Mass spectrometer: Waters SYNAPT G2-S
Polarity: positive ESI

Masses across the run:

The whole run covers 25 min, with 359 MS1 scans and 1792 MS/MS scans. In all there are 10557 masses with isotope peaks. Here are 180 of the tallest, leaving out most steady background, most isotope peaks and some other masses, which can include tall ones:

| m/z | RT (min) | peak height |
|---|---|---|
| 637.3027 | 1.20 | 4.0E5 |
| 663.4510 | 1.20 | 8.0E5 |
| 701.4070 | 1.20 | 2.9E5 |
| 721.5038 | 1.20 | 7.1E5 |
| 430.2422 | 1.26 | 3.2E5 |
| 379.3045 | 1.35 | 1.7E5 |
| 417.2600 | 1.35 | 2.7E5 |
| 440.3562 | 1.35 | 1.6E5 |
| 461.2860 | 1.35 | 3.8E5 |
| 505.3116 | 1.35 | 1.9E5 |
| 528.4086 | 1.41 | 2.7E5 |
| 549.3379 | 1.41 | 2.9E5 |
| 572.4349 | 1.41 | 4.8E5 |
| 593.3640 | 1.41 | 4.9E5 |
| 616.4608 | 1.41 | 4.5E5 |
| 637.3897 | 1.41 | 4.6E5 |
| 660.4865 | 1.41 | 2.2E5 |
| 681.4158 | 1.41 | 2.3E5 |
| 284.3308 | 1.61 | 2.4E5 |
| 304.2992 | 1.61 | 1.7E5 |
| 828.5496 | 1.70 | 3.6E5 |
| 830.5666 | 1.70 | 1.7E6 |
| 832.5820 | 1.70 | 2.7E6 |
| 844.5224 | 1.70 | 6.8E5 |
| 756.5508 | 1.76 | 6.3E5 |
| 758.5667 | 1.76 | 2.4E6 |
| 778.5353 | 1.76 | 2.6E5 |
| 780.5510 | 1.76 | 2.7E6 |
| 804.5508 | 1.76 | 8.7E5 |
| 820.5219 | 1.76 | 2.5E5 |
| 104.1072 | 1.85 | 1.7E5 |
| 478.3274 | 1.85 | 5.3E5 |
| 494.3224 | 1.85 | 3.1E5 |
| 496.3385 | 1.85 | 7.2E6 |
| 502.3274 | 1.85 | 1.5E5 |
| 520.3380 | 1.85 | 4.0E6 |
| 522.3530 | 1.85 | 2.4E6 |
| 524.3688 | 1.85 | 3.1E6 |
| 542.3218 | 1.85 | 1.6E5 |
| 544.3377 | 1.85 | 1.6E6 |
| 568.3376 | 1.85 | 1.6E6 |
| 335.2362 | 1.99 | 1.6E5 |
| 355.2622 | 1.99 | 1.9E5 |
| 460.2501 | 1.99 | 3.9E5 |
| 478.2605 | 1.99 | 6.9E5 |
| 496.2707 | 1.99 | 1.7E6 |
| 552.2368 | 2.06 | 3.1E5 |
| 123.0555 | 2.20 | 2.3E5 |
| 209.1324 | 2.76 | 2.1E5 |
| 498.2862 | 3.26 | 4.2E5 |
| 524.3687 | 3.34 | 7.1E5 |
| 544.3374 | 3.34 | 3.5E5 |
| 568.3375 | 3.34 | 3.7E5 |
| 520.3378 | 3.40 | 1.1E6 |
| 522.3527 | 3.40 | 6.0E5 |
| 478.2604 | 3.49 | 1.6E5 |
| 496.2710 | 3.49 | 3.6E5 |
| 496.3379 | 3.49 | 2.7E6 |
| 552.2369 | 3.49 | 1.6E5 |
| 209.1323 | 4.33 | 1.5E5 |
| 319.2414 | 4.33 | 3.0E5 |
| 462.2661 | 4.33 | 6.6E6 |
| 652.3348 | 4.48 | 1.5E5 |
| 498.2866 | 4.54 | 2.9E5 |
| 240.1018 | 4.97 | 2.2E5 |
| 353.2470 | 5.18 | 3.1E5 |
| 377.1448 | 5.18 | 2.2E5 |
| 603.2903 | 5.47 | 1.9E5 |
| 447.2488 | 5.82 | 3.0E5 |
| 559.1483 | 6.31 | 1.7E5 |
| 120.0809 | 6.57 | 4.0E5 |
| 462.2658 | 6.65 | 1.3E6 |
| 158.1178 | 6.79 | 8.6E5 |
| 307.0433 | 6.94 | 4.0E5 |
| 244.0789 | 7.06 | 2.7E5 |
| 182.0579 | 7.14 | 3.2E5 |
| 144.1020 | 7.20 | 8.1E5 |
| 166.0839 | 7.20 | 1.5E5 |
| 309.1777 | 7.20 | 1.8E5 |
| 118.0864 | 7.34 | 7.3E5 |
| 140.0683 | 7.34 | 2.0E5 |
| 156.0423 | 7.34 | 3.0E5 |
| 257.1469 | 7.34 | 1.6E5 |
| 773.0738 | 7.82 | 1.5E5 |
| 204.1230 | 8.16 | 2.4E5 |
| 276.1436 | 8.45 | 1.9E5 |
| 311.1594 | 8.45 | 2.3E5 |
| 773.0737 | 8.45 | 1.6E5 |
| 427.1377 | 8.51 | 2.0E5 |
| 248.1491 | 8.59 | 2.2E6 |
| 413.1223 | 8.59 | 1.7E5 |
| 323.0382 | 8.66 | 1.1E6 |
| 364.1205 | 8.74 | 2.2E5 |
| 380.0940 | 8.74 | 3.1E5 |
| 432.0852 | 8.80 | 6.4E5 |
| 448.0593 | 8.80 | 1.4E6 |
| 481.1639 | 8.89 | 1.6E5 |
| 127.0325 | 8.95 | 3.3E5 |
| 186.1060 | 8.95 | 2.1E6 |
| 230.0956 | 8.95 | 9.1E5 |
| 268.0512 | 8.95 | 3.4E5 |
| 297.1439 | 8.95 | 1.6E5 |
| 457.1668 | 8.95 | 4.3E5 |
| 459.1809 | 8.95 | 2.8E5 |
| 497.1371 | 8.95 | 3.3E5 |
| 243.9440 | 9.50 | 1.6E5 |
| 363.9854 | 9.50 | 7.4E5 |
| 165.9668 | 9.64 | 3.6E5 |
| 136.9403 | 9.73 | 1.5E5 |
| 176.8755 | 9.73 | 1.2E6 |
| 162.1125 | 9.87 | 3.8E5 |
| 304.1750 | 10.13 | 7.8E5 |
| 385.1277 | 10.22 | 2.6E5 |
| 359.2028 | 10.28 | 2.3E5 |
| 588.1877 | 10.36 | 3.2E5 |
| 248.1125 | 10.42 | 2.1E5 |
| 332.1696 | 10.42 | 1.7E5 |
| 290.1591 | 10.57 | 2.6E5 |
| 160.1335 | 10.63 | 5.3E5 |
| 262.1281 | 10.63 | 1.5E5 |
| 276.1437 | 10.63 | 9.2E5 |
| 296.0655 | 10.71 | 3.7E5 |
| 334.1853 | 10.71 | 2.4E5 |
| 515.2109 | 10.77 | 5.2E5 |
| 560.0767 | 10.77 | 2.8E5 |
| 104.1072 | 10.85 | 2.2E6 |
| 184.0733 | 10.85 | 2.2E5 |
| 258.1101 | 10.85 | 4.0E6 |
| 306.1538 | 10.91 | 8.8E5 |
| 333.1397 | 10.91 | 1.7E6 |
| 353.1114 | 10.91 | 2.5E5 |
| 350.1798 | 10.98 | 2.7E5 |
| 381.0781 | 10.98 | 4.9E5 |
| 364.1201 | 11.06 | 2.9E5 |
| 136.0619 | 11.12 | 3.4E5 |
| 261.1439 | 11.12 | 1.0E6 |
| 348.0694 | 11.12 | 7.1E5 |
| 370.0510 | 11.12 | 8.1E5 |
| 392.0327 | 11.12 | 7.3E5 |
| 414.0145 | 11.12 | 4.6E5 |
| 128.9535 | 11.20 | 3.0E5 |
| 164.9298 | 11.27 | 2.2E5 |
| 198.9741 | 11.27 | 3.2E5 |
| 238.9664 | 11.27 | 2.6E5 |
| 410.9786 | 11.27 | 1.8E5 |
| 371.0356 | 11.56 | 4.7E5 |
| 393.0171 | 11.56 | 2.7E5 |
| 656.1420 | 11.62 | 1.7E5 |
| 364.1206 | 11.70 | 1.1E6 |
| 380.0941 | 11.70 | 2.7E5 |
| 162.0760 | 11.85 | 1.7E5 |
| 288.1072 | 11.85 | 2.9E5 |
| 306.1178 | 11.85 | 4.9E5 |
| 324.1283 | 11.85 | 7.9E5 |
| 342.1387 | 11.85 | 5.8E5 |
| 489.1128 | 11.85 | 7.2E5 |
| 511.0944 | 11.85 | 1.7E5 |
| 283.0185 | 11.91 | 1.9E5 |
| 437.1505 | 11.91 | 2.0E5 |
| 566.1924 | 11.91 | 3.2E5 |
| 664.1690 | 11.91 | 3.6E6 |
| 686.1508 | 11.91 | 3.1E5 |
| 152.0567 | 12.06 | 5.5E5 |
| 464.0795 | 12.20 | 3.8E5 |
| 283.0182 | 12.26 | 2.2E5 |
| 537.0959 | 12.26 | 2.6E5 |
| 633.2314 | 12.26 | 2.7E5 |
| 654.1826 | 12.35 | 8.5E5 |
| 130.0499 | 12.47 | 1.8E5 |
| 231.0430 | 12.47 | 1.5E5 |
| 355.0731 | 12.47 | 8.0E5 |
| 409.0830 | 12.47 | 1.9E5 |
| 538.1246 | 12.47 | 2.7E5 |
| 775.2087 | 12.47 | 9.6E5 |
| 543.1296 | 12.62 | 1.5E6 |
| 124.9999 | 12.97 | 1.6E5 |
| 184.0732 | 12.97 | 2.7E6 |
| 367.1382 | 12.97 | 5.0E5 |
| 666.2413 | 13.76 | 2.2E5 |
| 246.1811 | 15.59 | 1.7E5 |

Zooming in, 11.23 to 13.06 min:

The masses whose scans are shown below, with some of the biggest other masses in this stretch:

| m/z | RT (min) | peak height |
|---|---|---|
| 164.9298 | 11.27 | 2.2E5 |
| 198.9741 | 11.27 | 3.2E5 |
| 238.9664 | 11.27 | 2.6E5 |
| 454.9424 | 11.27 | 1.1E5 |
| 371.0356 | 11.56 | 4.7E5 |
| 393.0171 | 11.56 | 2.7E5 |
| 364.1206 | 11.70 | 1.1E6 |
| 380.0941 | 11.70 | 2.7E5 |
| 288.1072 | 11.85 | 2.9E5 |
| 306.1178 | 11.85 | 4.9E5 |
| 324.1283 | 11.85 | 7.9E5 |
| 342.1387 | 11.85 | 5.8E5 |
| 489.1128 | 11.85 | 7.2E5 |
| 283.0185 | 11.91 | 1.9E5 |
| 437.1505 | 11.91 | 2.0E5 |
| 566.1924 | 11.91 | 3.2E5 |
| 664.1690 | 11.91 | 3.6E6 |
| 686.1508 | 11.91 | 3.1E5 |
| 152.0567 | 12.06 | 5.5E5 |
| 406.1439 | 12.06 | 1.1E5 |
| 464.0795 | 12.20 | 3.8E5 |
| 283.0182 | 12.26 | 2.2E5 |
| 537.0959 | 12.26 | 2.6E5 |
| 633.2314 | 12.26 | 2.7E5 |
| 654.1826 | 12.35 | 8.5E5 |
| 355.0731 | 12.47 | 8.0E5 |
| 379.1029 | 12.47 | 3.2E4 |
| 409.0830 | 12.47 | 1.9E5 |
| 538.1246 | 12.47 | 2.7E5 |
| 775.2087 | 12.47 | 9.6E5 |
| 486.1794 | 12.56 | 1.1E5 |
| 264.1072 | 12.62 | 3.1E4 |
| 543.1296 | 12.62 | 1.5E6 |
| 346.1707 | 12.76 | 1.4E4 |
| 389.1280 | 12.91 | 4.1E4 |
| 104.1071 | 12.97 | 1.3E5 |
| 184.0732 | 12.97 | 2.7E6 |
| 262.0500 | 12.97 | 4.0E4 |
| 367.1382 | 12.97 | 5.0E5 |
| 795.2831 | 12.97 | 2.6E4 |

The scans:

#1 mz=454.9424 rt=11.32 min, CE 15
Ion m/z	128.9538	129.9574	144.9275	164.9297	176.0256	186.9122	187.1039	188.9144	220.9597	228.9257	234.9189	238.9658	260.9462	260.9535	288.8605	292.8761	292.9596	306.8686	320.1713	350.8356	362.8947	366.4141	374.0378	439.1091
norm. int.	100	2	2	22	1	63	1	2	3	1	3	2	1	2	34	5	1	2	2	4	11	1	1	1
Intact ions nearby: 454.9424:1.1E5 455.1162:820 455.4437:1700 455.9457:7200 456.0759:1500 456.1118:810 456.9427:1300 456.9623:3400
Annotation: Reads as inorganic or metal-containing ion.

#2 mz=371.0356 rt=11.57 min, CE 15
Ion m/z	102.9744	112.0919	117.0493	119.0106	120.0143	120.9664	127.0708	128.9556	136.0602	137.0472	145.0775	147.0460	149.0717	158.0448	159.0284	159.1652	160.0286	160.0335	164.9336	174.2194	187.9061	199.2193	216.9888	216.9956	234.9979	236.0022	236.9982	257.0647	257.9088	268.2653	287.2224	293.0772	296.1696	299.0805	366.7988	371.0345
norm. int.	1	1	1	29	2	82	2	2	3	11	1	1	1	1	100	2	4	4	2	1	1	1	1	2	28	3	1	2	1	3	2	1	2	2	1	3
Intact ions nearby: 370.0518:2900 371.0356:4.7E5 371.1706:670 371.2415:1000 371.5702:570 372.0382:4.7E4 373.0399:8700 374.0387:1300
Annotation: C10H13N4O8P, seen as [M+Na]+. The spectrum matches Inosine-5'-monophosphate, O=P(O)(O)OCC1OC(n2cnc3c(O)ncnc32)C(O)C1O (MSI level 2). Compound class: Nucleosides, nucleotides, and analogues > Purine nucleotides.
Annotated peaks: 371.0345 C10H13N4NaO8P+ precursor; 119.0106 C5H4NaO2+

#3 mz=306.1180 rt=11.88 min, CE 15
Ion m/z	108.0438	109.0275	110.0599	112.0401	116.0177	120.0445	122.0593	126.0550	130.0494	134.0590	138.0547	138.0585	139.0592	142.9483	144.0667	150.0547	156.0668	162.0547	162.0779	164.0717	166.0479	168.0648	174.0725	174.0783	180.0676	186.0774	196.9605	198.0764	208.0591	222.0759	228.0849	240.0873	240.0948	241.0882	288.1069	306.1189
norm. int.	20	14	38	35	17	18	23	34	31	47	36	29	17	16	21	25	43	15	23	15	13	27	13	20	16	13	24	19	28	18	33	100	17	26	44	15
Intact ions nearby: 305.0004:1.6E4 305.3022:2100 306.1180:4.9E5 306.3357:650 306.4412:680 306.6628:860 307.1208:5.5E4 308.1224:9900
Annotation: Ion formula C12H20NO8+; adduct and structure open.
Candidates for C12H23NO10 [M+H-2H2O]+, with the chance of each: O=C(CNC1C(O)OC(CO)C(O)C1O)C(O)C(O)C(O)CO: 11%; none of these: 89%
Annotated peaks: 306.1189 C12H20NO8+ precursor; 288.1069 C12H18NO7+ (loss of H2O); 240.0873 C11H14NO5+; 222.0759 C11H12NO4+; 198.0764 C9H12NO4+; 168.0648 C8H10NO3+; 164.0717 C9H10NO2+; 162.0547 C9H8NO2+; 150.0547 C8H8NO2+; 138.0547 C7H8NO2+; 130.0494 C5H8NO3+; 126.0550 C6H8NO2+; 122.0593 C7H8NO+; 120.0445 C7H6NO+; 112.0401 C5H6NO2+; 110.0599 C6H8NO+; 109.0275 C6H5O2+; 108.0438 C6H6NO+

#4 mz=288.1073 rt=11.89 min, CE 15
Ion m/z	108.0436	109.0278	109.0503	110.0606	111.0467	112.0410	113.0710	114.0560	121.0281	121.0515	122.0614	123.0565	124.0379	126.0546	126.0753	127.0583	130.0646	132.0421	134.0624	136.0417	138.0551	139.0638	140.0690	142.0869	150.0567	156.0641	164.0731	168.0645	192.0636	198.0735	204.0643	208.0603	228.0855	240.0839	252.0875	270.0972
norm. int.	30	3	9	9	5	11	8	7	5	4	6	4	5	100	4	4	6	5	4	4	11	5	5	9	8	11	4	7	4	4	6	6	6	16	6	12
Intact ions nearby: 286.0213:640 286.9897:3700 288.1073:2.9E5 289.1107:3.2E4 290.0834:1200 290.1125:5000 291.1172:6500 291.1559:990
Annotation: Comes out with scan 3, which has this ion among its fragments, so it may be a piece formed before the scan. Without that clue: Ion formula C12H18NO7+; adduct and structure open.
Annotated peaks: 270.0972 C12H16NO6+ (loss of H2O); 252.0875 C12H14NO5+ (loss of 2 H2O); 208.0603 C10H10NO4+; 142.0869 C7H12NO2+; 138.0551 C7H8NO2+; 130.0646 C9H8N+; 126.0546 C6H8NO2+; 121.0281 C7H5O2+; 110.0606 C6H8NO+; 109.0503 C3H9O4+; 108.0436 C6H6NO+

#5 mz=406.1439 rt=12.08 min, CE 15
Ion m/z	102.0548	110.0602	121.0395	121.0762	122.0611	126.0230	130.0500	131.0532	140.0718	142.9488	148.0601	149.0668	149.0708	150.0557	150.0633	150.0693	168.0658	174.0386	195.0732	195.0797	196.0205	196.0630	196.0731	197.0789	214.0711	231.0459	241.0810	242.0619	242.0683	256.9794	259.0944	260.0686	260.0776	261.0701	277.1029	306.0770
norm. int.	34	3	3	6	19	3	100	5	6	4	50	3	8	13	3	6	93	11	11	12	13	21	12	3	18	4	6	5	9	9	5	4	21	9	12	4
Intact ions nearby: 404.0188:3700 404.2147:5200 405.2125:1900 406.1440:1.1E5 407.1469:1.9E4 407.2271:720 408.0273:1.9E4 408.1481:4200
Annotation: Likely formula C15H23N3O10 ([M+H]+, ion C15H24N3O10+).
Candidates for C15H23N3O10 [M+H]+, with the chance of each: H-gamma-Glu-gamma-Glu-Glu-OH, NC(CCC(=O)NC(CCC(=O)NC(CCC(=O)O)C(=O)O)C(=O)O)C(=O)O: 44%; H-Glu-Glu-Glu-OH, NC(CCC(=O)O)C(=O)NC(CCC(=O)O)C(=O)NC(CCC(=O)O)C(=O)O: 3%; none of these: 53%
Annotated peaks: 277.1029 C10H17N2O7+; 260.0776 C10H14NO7+; 242.0619 C5H12N3O8+; 241.0810 C10H13N2O5+; 214.0711 C9H12NO5+; 196.0731 C10H12O4+•; 196.0630 C12H8N2O+•; 196.0205 C3H6N3O7+; 195.0797 C14H11O+; 168.0658 C8H10NO3+; 150.0557 C8H8NO2+; 149.0708 C8H9N2O+; 148.0601 C5H10NO4+; 130.0500 C5H8NO3+; 122.0611 C7H8NO+; 121.0762 C7H9N2+; 102.0548 C4H8NO2+

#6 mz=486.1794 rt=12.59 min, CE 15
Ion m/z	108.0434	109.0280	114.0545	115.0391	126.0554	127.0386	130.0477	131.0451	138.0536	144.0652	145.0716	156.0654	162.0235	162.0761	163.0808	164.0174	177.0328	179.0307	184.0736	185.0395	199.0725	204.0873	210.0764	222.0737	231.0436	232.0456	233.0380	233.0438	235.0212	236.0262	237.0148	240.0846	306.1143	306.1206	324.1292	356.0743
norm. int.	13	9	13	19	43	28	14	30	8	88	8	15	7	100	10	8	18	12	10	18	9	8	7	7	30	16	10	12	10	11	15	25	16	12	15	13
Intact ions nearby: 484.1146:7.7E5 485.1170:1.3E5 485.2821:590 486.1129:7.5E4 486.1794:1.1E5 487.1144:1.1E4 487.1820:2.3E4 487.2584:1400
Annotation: Ion formula C18H32NO14+; adduct and structure open.
Annotated peaks: 356.0743 C15H16O10+•; 324.1292 C12H22NO9+; 233.0438 C12H9O5+; 232.0456 C8H10NO7+; 210.0764 C10H12NO4+; 204.0873 C8H14NO5+; 162.0761 C6H12NO4+; 156.0654 C7H10NO3+; 144.0652 C6H10NO3+; 127.0386 C6H7O3+; 126.0554 C6H8NO2+; 115.0391 C5H7O3+; 114.0545 C5H8NO2+; 109.0280 C6H5O2+

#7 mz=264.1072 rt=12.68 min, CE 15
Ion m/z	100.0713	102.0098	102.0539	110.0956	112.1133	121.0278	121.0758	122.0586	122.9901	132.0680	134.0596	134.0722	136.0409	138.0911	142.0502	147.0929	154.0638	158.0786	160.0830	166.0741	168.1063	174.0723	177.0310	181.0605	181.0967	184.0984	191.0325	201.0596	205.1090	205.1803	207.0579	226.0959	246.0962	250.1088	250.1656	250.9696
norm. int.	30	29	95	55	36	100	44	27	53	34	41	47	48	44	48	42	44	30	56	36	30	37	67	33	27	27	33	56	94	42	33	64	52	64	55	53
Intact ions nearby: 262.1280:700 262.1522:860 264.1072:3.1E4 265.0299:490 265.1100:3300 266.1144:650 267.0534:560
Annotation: Small ions: 142.0502 C6H8NO3+, 121.0758 C7H9N2+.

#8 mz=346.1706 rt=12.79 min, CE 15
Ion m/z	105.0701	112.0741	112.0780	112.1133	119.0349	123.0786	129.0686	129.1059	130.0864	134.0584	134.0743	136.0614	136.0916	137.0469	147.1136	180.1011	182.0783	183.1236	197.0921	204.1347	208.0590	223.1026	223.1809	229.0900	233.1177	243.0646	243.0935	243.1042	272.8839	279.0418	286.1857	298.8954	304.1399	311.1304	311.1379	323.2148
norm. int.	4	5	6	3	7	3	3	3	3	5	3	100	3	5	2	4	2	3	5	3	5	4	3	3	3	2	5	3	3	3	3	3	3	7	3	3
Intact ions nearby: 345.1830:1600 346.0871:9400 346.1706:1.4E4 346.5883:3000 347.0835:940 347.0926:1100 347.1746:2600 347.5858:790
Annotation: Unknown. The spectrum may be mixed.

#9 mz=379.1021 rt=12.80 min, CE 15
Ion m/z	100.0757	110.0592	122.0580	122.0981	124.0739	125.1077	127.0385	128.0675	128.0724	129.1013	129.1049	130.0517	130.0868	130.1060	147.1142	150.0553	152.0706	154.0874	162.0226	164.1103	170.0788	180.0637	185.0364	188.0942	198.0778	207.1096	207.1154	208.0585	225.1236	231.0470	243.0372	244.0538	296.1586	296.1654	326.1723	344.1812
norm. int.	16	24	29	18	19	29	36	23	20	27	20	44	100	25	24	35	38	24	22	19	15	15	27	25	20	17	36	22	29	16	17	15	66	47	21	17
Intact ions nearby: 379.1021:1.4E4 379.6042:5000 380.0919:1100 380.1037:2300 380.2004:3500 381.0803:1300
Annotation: Small ions: 130.0868 C6H12NO2+, 125.1077 C7H13N2+.

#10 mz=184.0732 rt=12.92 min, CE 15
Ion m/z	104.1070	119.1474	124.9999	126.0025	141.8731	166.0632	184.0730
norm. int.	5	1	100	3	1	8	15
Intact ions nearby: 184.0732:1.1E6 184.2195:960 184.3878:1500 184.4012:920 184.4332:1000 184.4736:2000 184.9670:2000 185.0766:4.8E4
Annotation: Ion formula C5H15NO4P+; adduct and structure open.
Annotated peaks: 184.0730 C5H15NO4P+ precursor; 166.0632 C5H13NO3P+ (loss of H2O); 124.9999 C2H6O4P+ (loss of C3H9N); 104.1070 C5H14NO+ (loss of HPO3)

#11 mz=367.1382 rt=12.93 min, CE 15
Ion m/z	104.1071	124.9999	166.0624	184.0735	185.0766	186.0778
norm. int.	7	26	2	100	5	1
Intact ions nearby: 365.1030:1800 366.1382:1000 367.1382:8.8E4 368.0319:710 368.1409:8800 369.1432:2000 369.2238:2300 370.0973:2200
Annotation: Likely Phosphocholine, C[N+](C)(C)CCOP(=O)([O-])O (C5H14NO4P, [2M+H]+). Another ion of the same compound would help confirm this.
Annotated peaks: 184.0735 C5H15NO4P+ phosphocholine head group; 124.9999 C2H6O4P+; 104.1071 C5H14NO+ choline

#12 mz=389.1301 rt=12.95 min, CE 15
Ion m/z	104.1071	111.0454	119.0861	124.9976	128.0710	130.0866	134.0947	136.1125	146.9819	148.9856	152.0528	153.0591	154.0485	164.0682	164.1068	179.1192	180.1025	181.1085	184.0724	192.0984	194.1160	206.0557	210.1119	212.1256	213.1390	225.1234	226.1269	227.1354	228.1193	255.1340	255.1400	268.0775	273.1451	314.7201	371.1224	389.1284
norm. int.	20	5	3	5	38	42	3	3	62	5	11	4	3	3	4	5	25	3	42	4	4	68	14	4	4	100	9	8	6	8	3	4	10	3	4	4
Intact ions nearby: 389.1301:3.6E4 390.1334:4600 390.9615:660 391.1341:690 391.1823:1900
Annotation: Small ions: 130.0866 C6H12NO2+, 128.0710 C6H10NO2+, 104.1071 C5H14NO+.

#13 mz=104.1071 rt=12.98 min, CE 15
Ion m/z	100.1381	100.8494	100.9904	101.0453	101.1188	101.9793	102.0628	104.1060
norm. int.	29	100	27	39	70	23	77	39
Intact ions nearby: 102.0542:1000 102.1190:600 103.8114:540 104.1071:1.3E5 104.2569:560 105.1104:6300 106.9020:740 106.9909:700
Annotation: Ion formula probably C5H14NO+. Possibly formed in the source. Some main peaks are unassigned, so the spectrum may be mixed.

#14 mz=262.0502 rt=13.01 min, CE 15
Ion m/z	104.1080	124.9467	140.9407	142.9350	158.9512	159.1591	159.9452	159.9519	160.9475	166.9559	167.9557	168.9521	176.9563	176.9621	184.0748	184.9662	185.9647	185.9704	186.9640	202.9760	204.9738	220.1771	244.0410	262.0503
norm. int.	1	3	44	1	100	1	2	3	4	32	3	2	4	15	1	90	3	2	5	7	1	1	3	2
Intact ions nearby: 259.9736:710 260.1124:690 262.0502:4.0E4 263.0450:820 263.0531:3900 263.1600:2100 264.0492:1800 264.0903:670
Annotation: Reads as inorganic or metal-containing ion.

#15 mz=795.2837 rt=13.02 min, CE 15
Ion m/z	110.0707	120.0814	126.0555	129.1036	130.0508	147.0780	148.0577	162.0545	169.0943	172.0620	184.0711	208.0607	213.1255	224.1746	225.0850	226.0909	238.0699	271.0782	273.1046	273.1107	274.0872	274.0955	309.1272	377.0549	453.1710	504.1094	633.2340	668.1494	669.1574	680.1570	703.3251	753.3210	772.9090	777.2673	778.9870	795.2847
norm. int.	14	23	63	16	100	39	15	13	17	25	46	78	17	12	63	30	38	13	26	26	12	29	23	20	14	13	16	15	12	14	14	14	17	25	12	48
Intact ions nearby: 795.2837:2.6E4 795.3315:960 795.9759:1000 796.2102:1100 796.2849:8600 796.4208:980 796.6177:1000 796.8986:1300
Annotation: Losses from the precursor: C6H10O5 to 633.2340. Small ions: 130.0508 C5H8NO3+, 126.0555 C6H8NO2+, 120.0814 C8H10N+, 110.0707 C5H8N3+.

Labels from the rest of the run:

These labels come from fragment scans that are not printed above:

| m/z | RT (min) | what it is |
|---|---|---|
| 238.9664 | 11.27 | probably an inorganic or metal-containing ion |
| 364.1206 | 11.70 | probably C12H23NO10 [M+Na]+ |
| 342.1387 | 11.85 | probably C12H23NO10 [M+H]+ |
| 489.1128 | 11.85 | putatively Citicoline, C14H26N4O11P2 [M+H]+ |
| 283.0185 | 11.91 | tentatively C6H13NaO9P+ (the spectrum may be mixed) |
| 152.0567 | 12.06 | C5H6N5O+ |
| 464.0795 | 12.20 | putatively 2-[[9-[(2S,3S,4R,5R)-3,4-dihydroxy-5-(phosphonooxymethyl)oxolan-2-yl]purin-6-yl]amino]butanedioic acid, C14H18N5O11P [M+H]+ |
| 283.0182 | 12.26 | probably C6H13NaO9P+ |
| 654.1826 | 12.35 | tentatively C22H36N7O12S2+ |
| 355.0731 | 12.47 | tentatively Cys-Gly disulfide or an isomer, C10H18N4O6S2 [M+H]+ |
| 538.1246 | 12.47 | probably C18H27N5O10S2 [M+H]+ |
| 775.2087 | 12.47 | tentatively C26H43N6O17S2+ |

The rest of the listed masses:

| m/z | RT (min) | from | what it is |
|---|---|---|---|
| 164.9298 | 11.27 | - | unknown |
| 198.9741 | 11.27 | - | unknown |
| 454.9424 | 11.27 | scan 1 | probably an inorganic or metal-containing ion |
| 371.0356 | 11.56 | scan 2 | putatively Inosine-5'-monophosphate, C10H13N4O8P [M+Na]+ |
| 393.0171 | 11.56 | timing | probably [M+2Na-H]+ of the molecule that gives 371.0356 (putatively Inosine-5'-monophosphate) |
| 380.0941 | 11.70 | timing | probably [M+K]+ of the molecule that gives 364.1206 (C12H23NO10) |
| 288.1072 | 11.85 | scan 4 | C12H18NO7+ |
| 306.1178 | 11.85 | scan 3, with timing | probably [M+H-2H2O]+ of the molecule that gives 342.1387 (C12H23NO10) |
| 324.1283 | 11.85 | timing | probably [M+H-H2O]+ of the molecule that gives 342.1387 (C12H23NO10) |
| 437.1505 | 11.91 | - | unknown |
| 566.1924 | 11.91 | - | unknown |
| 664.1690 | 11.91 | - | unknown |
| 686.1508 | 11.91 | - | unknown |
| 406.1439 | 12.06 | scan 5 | probably C15H23N3O10 [M+H]+ |
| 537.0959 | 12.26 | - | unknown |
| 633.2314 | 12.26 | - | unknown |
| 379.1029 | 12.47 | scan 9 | unknown |
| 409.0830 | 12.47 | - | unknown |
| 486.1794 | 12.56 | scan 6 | C18H32NO14+ |
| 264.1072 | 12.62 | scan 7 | unknown |
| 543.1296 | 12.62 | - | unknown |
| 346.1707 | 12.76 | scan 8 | unknown |
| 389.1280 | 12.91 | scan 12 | unknown |
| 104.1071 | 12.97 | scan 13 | tentatively C5H14NO+ (the spectrum may be mixed) |
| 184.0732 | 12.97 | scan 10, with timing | probably [M+H]+ of the molecule that gives 367.1382 (likely Phosphocholine) |
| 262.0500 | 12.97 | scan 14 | probably an inorganic or metal-containing ion |
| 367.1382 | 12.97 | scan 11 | likely Phosphocholine, C5H14NO4P [2M+H]+ |
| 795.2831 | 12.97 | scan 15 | unknown |

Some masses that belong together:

- At 11.56 min, 2 masses probably come from one molecule, putatively Inosine-5'-monophosphate (C10H13N4O8P): 371.0356 [M+Na]+ and 393.0171 [M+2Na-H]+.
- At 11.70 min, 2 masses probably come from one molecule, C12H23NO10: 364.1206 [M+Na]+ and 380.0941 [M+K]+.
- At 11.85 min, 3 masses probably come from one molecule, C12H23NO10: 342.1387 [M+H]+, 324.1283 [M+H-H2O]+ and 306.1178 [M+H-2H2O]+.
- At 12.97 min, 2 masses probably come from one molecule, likely Phosphocholine (C5H14NO4P): 367.1382 [2M+H]+ and 184.0732 [M+H]+.